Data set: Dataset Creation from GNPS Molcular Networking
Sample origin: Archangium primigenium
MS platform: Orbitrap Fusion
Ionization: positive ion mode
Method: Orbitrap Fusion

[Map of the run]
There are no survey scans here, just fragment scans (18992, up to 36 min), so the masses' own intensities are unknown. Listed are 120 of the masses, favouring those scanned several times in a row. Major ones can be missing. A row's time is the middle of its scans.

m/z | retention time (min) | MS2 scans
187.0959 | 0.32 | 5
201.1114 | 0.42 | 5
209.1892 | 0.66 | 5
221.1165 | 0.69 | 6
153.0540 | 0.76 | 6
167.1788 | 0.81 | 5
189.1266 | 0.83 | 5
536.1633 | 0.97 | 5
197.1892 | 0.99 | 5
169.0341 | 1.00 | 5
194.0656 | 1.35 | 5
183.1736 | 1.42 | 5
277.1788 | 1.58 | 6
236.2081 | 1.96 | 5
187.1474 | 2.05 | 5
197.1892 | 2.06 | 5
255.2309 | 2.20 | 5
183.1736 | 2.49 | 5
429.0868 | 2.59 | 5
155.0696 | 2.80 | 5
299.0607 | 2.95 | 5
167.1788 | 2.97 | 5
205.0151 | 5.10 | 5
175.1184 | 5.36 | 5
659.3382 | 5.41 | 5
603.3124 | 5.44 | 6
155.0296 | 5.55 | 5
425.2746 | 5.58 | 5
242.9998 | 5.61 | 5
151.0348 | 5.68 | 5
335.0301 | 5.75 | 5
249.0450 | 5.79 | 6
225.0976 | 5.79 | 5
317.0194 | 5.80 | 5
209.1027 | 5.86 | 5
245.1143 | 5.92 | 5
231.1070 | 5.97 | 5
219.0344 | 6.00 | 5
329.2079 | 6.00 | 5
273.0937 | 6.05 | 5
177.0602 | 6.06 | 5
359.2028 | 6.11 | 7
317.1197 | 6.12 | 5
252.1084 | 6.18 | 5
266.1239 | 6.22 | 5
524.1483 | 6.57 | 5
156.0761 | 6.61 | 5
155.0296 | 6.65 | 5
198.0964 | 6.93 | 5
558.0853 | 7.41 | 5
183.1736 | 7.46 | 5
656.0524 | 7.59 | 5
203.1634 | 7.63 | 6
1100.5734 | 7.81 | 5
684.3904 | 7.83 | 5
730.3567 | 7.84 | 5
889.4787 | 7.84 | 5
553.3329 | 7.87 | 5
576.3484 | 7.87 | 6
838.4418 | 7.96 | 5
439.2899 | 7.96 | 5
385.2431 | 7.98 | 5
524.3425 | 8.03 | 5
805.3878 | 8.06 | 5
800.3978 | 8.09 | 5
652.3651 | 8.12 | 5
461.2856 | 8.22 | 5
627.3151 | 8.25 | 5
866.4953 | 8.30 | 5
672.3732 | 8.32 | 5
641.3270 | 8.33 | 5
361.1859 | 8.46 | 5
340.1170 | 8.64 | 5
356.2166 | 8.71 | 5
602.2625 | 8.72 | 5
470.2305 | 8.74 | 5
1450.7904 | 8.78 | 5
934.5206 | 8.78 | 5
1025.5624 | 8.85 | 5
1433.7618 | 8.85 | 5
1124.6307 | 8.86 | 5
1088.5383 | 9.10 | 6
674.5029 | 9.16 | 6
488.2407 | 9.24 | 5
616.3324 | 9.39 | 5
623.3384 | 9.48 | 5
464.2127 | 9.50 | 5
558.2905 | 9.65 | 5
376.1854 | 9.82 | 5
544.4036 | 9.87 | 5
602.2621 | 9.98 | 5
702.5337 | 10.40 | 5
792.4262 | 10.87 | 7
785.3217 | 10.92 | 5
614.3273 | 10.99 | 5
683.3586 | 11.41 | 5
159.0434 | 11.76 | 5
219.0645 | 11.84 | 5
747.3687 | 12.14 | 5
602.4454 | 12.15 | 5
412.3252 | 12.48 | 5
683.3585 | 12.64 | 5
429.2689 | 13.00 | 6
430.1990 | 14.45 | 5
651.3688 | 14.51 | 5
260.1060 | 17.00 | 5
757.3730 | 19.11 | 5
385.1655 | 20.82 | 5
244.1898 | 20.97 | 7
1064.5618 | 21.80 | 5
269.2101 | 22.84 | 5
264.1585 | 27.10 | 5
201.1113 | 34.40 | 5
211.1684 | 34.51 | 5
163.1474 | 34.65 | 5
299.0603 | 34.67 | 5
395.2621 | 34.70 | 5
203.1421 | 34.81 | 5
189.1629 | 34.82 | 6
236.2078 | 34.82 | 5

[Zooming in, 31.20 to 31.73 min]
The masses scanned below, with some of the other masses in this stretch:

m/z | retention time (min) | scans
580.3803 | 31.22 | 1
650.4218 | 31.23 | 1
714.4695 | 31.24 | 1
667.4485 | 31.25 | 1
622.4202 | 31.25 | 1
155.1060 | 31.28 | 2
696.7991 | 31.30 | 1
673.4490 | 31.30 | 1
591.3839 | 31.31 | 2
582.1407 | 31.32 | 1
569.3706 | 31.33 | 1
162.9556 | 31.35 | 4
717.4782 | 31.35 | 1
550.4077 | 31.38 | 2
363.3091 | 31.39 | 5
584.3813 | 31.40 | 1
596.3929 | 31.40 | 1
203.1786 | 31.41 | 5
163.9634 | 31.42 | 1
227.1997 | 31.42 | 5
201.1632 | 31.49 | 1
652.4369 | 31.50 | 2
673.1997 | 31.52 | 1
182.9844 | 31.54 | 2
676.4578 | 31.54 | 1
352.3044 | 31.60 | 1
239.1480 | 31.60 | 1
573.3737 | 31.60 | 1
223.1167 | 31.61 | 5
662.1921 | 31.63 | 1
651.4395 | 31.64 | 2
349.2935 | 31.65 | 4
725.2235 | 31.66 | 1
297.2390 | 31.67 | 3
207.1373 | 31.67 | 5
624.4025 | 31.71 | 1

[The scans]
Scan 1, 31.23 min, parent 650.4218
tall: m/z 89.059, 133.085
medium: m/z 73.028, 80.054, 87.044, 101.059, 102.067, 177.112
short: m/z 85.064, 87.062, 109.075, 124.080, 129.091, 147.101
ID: By mass alone: 147.101 C7H15O3+, 133.085 C6H13O3+, 129.091 C7H13O2+, 101.059 C5H9O2+, 89.059 C4H9O2+, 87.044 C4H7O2+, 85.064 C5H9O+, 73.028 C3H5O2+. Often a marker: 133.085 (polyethylene glycol unit), 89.059 (polyethylene glycol unit); isomers are possible. Candidate ion formulas, none certain: C36H60NO9+, score 0.12.

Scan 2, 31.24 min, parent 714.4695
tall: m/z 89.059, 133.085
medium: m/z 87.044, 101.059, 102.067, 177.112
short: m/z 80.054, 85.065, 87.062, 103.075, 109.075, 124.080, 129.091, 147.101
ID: By mass alone: 147.101 C7H15O3+, 133.085 C6H13O3+, 129.091 C7H13O2+, 103.075 C5H11O2+, 101.059 C5H9O2+, 89.059 C4H9O2+, 87.044 C4H7O2+, 85.065 C5H9O+. Often a marker: 133.085 (polyethylene glycol unit), 89.059 (polyethylene glycol unit); isomers are possible.

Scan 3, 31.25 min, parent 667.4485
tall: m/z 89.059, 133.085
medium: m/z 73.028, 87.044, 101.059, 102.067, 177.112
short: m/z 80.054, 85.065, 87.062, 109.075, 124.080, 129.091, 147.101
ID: By mass alone: 147.101 C7H15O3+, 133.085 C6H13O3+, 129.091 C7H13O2+, 101.059 C5H9O2+, 89.059 C4H9O2+, 87.044 C4H7O2+, 85.065 C5H9O+, 73.028 C3H5O2+. Often a marker: 133.085 (polyethylene glycol unit), 89.059 (polyethylene glycol unit); isomers are possible.

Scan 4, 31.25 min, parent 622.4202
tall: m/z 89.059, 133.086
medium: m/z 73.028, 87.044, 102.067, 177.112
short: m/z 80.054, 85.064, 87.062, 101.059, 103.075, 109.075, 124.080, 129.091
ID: By mass alone: 133.086 C6H13O3+, 129.091 C7H13O2+, 103.075 C5H11O2+, 101.059 C5H9O2+, 89.059 C4H9O2+, 87.044 C4H7O2+, 85.064 C5H9O+, 73.028 C3H5O2+. Often a marker: 133.086 (polyethylene glycol unit), 89.059 (polyethylene glycol unit); isomers are possible.

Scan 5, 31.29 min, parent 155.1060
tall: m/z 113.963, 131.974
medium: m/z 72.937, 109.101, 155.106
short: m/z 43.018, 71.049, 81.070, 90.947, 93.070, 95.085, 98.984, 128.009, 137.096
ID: Ion C9H15O2+, likely [M+H]+ of C9H14O2; structure open. Some main peaks are unassigned, so the spectrum may be mixed.

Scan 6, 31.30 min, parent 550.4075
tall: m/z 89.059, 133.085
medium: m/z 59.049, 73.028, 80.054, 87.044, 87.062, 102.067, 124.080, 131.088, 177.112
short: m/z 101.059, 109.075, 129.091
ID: By mass alone: 133.085 C6H13O3+, 129.091 C7H13O2+, 101.059 C5H9O2+, 89.059 C4H9O2+, 87.044 C4H7O2+, 73.028 C3H5O2+, 59.049 C3H7O+. Often a marker: 133.085 (polyethylene glycol unit), 89.059 (polyethylene glycol unit); isomers are possible.

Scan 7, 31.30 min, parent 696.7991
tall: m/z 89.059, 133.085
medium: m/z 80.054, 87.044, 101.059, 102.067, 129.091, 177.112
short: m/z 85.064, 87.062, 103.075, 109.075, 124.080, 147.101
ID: By mass alone: 147.101 C7H15O3+, 133.085 C6H13O3+, 129.091 C7H13O2+, 103.075 C5H11O2+, 101.059 C5H9O2+, 89.059 C4H9O2+, 87.044 C4H7O2+, 85.064 C5H9O+. Often a marker: 133.085 (polyethylene glycol unit), 89.059 (polyethylene glycol unit); isomers are possible.

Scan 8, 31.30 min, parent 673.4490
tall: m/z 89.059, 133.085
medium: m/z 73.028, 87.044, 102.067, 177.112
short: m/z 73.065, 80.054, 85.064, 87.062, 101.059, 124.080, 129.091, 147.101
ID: Candidate ion formulas, none certain: C36H65O11+, score 0.62. The first would be C36H64O11 as [M+H]+. Under C36H65O11+: assigned ions: 177.112 C8H17O4+, 147.101 C7H15O3+, 133.085 C6H13O3+, 129.091 C7H13O2+, 101.059 C5H9O2+, 89.059 C4H9O2+, 87.044 C4H7O2+, 85.064 C5H9O+, 73.065 C4H9O+, 73.028 C3H5O2+.

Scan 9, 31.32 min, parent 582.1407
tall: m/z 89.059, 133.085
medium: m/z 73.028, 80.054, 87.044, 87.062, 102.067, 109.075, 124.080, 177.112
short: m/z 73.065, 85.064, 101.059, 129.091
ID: Candidate ion formulas, none certain: C29H28NO10S+, score 0.57; C23H29NNaO15+, score 0.42. The first would be C29H27NO10S as [M+H]+. Under C29H28NO10S+: assigned ions: 177.112 C8H17O4+, 133.085 C6H13O3+, 129.091 C7H13O2+, 101.059 C5H9O2+, 89.059 C4H9O2+, 87.044 C4H7O2+, 85.064 C5H9O+, 73.065 C4H9O+, 73.028 C3H5O2+.

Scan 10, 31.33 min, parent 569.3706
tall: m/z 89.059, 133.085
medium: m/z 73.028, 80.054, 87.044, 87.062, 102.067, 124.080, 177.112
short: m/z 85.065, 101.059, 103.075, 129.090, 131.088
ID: By mass alone: 133.085 C6H13O3+, 129.090 C7H13O2+, 103.075 C5H11O2+, 101.059 C5H9O2+, 89.059 C4H9O2+, 87.044 C4H7O2+, 85.065 C5H9O+, 73.028 C3H5O2+. Often a marker: 133.085 (polyethylene glycol unit), 89.059 (polyethylene glycol unit); isomers are possible.

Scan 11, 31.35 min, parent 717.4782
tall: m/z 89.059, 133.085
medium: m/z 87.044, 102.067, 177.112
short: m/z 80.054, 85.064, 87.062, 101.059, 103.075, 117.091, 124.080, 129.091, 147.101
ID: By mass alone: 147.101 C7H15O3+, 133.085 C6H13O3+, 129.091 C7H13O2+, 117.091 C6H13O2+, 103.075 C5H11O2+, 101.059 C5H9O2+, 89.059 C4H9O2+, 87.044 C4H7O2+, 85.064 C5H9O+. Often a marker: 133.085 (polyethylene glycol unit), 89.059 (polyethylene glycol unit); isomers are possible. Candidate ion formulas, none certain: C37H70N2O9P+, score 0.11.

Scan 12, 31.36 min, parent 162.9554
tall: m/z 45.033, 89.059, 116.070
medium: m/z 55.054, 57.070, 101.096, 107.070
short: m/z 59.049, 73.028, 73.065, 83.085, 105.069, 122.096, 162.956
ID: Unknown.

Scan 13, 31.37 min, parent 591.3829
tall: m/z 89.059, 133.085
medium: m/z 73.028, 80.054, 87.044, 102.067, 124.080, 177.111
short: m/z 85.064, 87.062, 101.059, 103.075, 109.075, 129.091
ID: By mass alone: 133.085 C6H13O3+, 129.091 C7H13O2+, 103.075 C5H11O2+, 101.059 C5H9O2+, 89.059 C4H9O2+, 87.044 C4H7O2+, 85.064 C5H9O+, 73.028 C3H5O2+. Often a marker: 133.085 (polyethylene glycol unit), 89.059 (polyethylene glycol unit); isomers are possible.

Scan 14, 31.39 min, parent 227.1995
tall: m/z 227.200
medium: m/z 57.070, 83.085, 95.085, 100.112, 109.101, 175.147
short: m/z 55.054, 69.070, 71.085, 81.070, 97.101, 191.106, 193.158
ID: Ion C14H27O2+, likely [M+H]+ of C14H26O2; structure open.
Peak assignments: 55.054: C4H7+ | 57.070: C4H9+ | 69.070: C5H9+ | 71.085: C5H11+ | 81.070: C6H9+ | 83.085: C6H11+ | 95.085: C7H11+ | 97.101: C7H13+ | 109.101: C8H13+ | 175.147: C13H19+ | 193.158: C13H21O+ | 227.200: C14H27O2+ (precursor)

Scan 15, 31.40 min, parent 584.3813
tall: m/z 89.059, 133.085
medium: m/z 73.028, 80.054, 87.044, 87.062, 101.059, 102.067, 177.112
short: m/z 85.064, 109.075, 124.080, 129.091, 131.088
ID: By mass alone: 133.085 C6H13O3+, 129.091 C7H13O2+, 101.059 C5H9O2+, 89.059 C4H9O2+, 87.044 C4H7O2+, 85.064 C5H9O+, 73.028 C3H5O2+. Often a marker: 133.085 (polyethylene glycol unit), 89.059 (polyethylene glycol unit); isomers are possible.

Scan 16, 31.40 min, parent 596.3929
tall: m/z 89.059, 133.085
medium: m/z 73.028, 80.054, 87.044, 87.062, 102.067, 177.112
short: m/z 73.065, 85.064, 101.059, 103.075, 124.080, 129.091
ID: By mass alone: 133.085 C6H13O3+, 129.091 C7H13O2+, 103.075 C5H11O2+, 101.059 C5H9O2+, 89.059 C4H9O2+, 87.044 C4H7O2+, 85.064 C5H9O+, 73.065 C4H9O+, 73.028 C3H5O2+. Often a marker: 133.085 (polyethylene glycol unit), 89.059 (polyethylene glycol unit); isomers are possible.

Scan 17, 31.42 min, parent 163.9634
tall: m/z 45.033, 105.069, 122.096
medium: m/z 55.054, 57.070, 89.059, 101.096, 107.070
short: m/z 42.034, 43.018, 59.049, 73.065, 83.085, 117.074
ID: Unknown.

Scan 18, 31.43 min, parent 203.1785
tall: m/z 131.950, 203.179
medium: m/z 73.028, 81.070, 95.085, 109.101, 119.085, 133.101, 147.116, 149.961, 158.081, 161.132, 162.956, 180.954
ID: Composition C15H23+; not identified further.

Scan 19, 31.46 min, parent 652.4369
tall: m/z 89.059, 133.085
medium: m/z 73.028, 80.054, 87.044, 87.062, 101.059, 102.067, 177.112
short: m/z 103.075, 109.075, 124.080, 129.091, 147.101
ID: By mass alone: 147.101 C7H15O3+, 133.085 C6H13O3+, 129.091 C7H13O2+, 103.075 C5H11O2+, 101.059 C5H9O2+, 89.059 C4H9O2+, 87.044 C4H7O2+, 73.028 C3H5O2+. Often a marker: 133.085 (polyethylene glycol unit), 89.059 (polyethylene glycol unit); isomers are possible. Candidate ion formulas, none certain: C34H63NNaO9+, score 0.13.

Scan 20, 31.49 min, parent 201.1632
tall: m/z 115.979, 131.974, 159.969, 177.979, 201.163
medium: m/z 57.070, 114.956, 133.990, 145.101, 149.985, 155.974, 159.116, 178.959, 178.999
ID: Tentative composition C15H21+. Some main peaks are unassigned, so the spectrum may be mixed.

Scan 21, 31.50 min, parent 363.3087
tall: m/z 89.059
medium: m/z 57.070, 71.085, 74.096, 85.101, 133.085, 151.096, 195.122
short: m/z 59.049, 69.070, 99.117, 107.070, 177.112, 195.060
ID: [M+H]+ of C20H42O5; a weak lead is 2-[2-[2-[2-(5-methylundecoxy)ethoxy]ethoxy]ethoxy]ethanol, CCCCCCC(C)CCCCOCCOCCOCCOCCO or something close to it. Likely class: Organooxygen compounds.
Peak assignments: 57.070: C4H9+ | 59.049: C3H7O+ | 69.070: C5H9+ | 71.085: C5H11+ | 85.101: C6H13+ | 107.070: C4H11O3+ | 151.096: C6H15O4+ | 195.122: C8H19O5+

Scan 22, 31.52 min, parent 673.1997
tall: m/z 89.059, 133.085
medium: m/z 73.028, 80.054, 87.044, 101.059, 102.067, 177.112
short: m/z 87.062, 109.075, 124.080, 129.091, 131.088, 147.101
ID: By mass alone: 147.101 C7H15O3+, 133.085 C6H13O3+, 129.091 C7H13O2+, 101.059 C5H9O2+, 89.059 C4H9O2+, 87.044 C4H7O2+, 73.028 C3H5O2+. Often a marker: 133.085 (polyethylene glycol unit), 89.059 (polyethylene glycol unit); isomers are possible. Candidate ion formulas, none certain: C22H41O23+, score 0.21.

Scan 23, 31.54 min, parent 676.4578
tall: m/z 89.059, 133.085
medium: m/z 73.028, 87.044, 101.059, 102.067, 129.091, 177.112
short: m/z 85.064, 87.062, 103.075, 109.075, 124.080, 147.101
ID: Tentative composition C35H66NO11+. This spectrum alone may not be enough to confirm it.
Peak assignments: 73.028: C3H5O2+ | 85.064: C5H9O+ | 87.044: C4H7O2+ | 89.059: C4H9O2+ | 101.059: C5H9O2+ | 103.075: C5H11O2+ | 129.091: C7H13O2+ | 133.085: C6H13O3+ | 147.101: C7H15O3+ | 177.112: C8H17O4+

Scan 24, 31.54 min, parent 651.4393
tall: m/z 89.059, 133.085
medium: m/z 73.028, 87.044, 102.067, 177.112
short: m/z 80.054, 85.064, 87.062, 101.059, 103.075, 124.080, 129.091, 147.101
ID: By mass alone: 147.101 C7H15O3+, 133.085 C6H13O3+, 129.091 C7H13O2+, 103.075 C5H11O2+, 101.059 C5H9O2+, 89.059 C4H9O2+, 87.044 C4H7O2+, 85.064 C5H9O+, 73.028 C3H5O2+. Often a marker: 133.085 (polyethylene glycol unit), 89.059 (polyethylene glycol unit); isomers are possible.

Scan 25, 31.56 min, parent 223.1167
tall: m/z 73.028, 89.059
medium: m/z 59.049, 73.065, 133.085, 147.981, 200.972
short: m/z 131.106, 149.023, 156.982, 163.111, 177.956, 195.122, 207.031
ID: [M+H]+ of C9H18O6; best candidate, uncertain: 2-[2-[2-(2-hydroxyethoxy)ethoxy]ethoxy]ethyl formate, O=COCCOCCOCCOCCO.
Possible structures for C9H18O6 [M+H]+ (probability): 2-[2-[2-(2-hydroxyethoxy)ethoxy]ethoxy]ethyl formate, O=COCCOCCOCCOCCO, p=50% | not listed, p=50%
Peak assignments: 59.049: C3H7O+ | 73.028: C3H5O2+ | 73.065: C4H9O+ | 89.059: C4H9O2+ | 131.106: C7H15O2+ (C2H4O4 lost) | 133.085: C6H13O3+ (C3H6O3 lost) | 195.122: C8H19O5+ (CO lost)

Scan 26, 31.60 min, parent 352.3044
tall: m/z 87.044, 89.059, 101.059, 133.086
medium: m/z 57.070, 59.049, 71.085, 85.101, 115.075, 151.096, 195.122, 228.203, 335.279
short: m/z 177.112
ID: [M+NH4]+ of C18H38O5; a weak lead is 2-[2-[2-(2-decoxyethoxy)ethoxy]ethoxy]ethanol, CCCCCCCCCCOCCOCCOCCOCCO or something close to it.
Peak assignments: 57.070: C4H9+ | 59.049: C3H7O+ | 71.085: C5H11+ | 85.101: C6H13+ | 87.044: C4H7O2+ | 101.059: C5H9O2+ | 115.075: C6H11O2+ | 151.096: C6H15O4+ | 195.122: C8H19O5+ | 335.279: C18H39O5+ (NH3 lost)

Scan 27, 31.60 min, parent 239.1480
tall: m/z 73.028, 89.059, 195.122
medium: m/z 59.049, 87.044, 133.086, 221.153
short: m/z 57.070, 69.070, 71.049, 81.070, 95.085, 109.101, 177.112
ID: [M+H]+ of C10H22O6; a weak lead is pentaethylene glycol, OCCOCCOCCOCCOCCO or something close to it. Likely class: Organooxygen compounds.
Possible structures for C10H22O6 [M+H]+ (probability): pentaethylene glycol, OCCOCCOCCOCCOCCO, p=42% | not listed, p=58%
Peak assignments: 57.070: C4H9+ | 59.049: C3H7O+ | 69.070: C5H9+ | 71.049: C4H7O+ | 73.028: C3H5O2+ | 81.070: C6H9+ | 87.044: C4H7O2+ | 89.059: C4H9O2+ | 95.085: C7H11+ | 109.101: C8H13+ | 133.086: C6H13O3+ | 177.112: C8H17O4+ (C2H6O2 lost) | 195.122: C8H19O5+ (C2H4O lost)

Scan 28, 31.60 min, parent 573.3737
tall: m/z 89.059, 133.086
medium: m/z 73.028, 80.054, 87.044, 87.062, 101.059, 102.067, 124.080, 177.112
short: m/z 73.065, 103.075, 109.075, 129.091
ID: By mass alone: 133.086 C6H13O3+, 129.091 C7H13O2+, 103.075 C5H11O2+, 101.059 C5H9O2+, 89.059 C4H9O2+, 87.044 C4H7O2+, 73.065 C4H9O+, 73.028 C3H5O2+. Often a marker: 133.086 (polyethylene glycol unit), 89.059 (polyethylene glycol unit); isomers are possible. Candidate ion formulas, none certain: C32H54NaO7+, score 0.19.

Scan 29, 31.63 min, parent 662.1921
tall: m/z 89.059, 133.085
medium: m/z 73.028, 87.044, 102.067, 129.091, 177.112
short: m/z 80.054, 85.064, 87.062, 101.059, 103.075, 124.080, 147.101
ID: By mass alone: 147.101 C7H15O3+, 133.085 C6H13O3+, 129.091 C7H13O2+, 103.075 C5H11O2+, 101.059 C5H9O2+, 89.059 C4H9O2+, 87.044 C4H7O2+, 85.064 C5H9O+, 73.028 C3H5O2+. Often a marker: 133.085 (polyethylene glycol unit), 89.059 (polyethylene glycol unit); isomers are possible. Candidate ion formulas, none certain: C27H36NO18+, score 0.15.

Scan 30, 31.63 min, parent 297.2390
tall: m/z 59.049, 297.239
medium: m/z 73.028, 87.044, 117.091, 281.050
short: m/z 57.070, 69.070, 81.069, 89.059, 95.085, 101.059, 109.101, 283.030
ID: [M+Na]+ of C16H34O3; probably 2-(2-dodecoxyethoxy)ethanol, CCCCCCCCCCCCOCCOCCO or a near isomer. Likely class: Organooxygen compounds. Another ion of the same compound would help confirm this.
Peak assignments: 57.070: C4H9+ | 59.049: C3H7O+ | 69.070: C5H9+ | 73.028: C3H5O2+ | 81.069: C6H9+ | 87.044: C4H7O2+ | 95.085: C7H11+ | 101.059: C5H9O2+ | 109.101: C8H13+ | 117.091: C6H13O2+ | 297.239: C16H34NaO3+ (precursor)

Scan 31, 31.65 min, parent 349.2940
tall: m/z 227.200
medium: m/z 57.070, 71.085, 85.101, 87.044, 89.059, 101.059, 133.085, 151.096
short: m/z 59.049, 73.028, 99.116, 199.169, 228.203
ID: Tentative composition C19H41O5+.
Peak assignments: 57.070: C4H9+ | 59.049: C3H7O+ | 71.085: C5H11+ | 85.101: C6H13+ | 87.044: C4H7O2+ | 101.059: C5H9O2+ | 151.096: C6H15O4+

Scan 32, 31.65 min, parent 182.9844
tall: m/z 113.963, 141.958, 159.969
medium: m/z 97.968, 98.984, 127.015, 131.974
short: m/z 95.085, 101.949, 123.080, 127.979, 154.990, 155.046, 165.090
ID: Reads as iron adduct ion (FeC5H7N2O2+).

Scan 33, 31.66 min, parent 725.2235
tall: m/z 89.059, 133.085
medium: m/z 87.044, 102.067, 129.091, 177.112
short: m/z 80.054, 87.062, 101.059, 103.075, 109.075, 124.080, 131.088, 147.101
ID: By mass alone: 147.101 C7H15O3+, 133.085 C6H13O3+, 129.091 C7H13O2+, 103.075 C5H11O2+, 101.059 C5H9O2+, 89.059 C4H9O2+, 87.044 C4H7O2+. Often a marker: 133.085 (polyethylene glycol unit), 89.059 (polyethylene glycol unit); isomers are possible. Candidate ion formulas, none certain: C31H42NaO18+, score 0.42.

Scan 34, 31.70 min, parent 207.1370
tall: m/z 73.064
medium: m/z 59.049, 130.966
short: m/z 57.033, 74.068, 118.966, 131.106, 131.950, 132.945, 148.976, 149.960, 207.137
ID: Tentative composition C13H19O2+.
Peak assignments: 57.033: C3H5O+ | 59.049: C3H7O+ | 73.064: C4H9O+ | 207.137: C13H19O2+ (precursor)

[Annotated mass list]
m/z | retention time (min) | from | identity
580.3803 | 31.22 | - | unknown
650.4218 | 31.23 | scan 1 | unknown
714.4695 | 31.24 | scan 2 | unknown
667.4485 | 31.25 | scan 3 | unknown
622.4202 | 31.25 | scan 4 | unknown
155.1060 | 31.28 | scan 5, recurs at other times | probably C9H14O2 [M+H]+ (the spectrum may be mixed) (perhaps background, or a peak's tail)
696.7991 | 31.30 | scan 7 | unknown
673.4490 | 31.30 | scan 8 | unknown
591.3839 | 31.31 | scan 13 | unknown
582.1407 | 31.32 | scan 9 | unknown
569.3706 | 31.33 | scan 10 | unknown
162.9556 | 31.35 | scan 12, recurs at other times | unknown (perhaps background, or a peak's tail)
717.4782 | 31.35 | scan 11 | unknown
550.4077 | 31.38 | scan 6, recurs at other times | unknown (perhaps background, or a peak's tail)
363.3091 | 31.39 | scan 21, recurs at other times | tentatively 2-[2-[2-[2-(5-methylundecoxy)ethoxy]ethoxy]ethoxy]ethanol or an isomer, C20H42O5 [M+H]+, usually a lab contaminant (perhaps background, or a peak's tail)
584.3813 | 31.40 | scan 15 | unknown
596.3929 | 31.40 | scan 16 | unknown
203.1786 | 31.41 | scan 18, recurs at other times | probably C15H23+ (perhaps background, or a peak's tail)
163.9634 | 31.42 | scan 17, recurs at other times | unknown (perhaps background, or a peak's tail)
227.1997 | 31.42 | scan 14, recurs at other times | probably C14H26O2 [M+H]+ (perhaps background, or a peak's tail)
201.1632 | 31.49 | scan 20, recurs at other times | tentatively C15H21+ (the spectrum may be mixed) (perhaps background, or a peak's tail)
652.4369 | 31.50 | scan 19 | unknown
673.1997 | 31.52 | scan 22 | unknown
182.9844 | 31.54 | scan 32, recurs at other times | probably an iron adduct ion (perhaps background, or a peak's tail)
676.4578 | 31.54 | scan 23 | tentatively C35H66NO11+
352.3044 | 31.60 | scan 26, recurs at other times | tentatively 2-[2-[2-(2-decoxyethoxy)ethoxy]ethoxy]ethanol or an isomer, C18H38O5 [M+NH4]+, usually a lab contaminant (perhaps background, or a peak's tail)
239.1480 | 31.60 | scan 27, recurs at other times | tentatively pentaethylene glycol or an isomer, C10H22O6 [M+H]+, usually a lab contaminant (perhaps background, or a peak's tail)
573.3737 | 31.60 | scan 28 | unknown
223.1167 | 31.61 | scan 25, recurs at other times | tentatively 2-[2-[2-(2-hydroxyethoxy)ethoxy]ethoxy]ethyl formate, C9H18O6 [M+H]+, usually a lab contaminant (perhaps background, or a peak's tail)
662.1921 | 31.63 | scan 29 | unknown
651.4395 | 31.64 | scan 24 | unknown
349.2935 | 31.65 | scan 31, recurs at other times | tentatively C19H41O5+ (perhaps background, or a peak's tail)
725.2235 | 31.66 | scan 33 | unknown
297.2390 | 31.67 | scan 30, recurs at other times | likely 2-(2-dodecoxyethoxy)ethanol or an isomer, C16H34O3 [M+Na]+, usually a lab contaminant (perhaps background, or a peak's tail)
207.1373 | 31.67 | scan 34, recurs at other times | tentatively C13H19O2+ (perhaps background, or a peak's tail)
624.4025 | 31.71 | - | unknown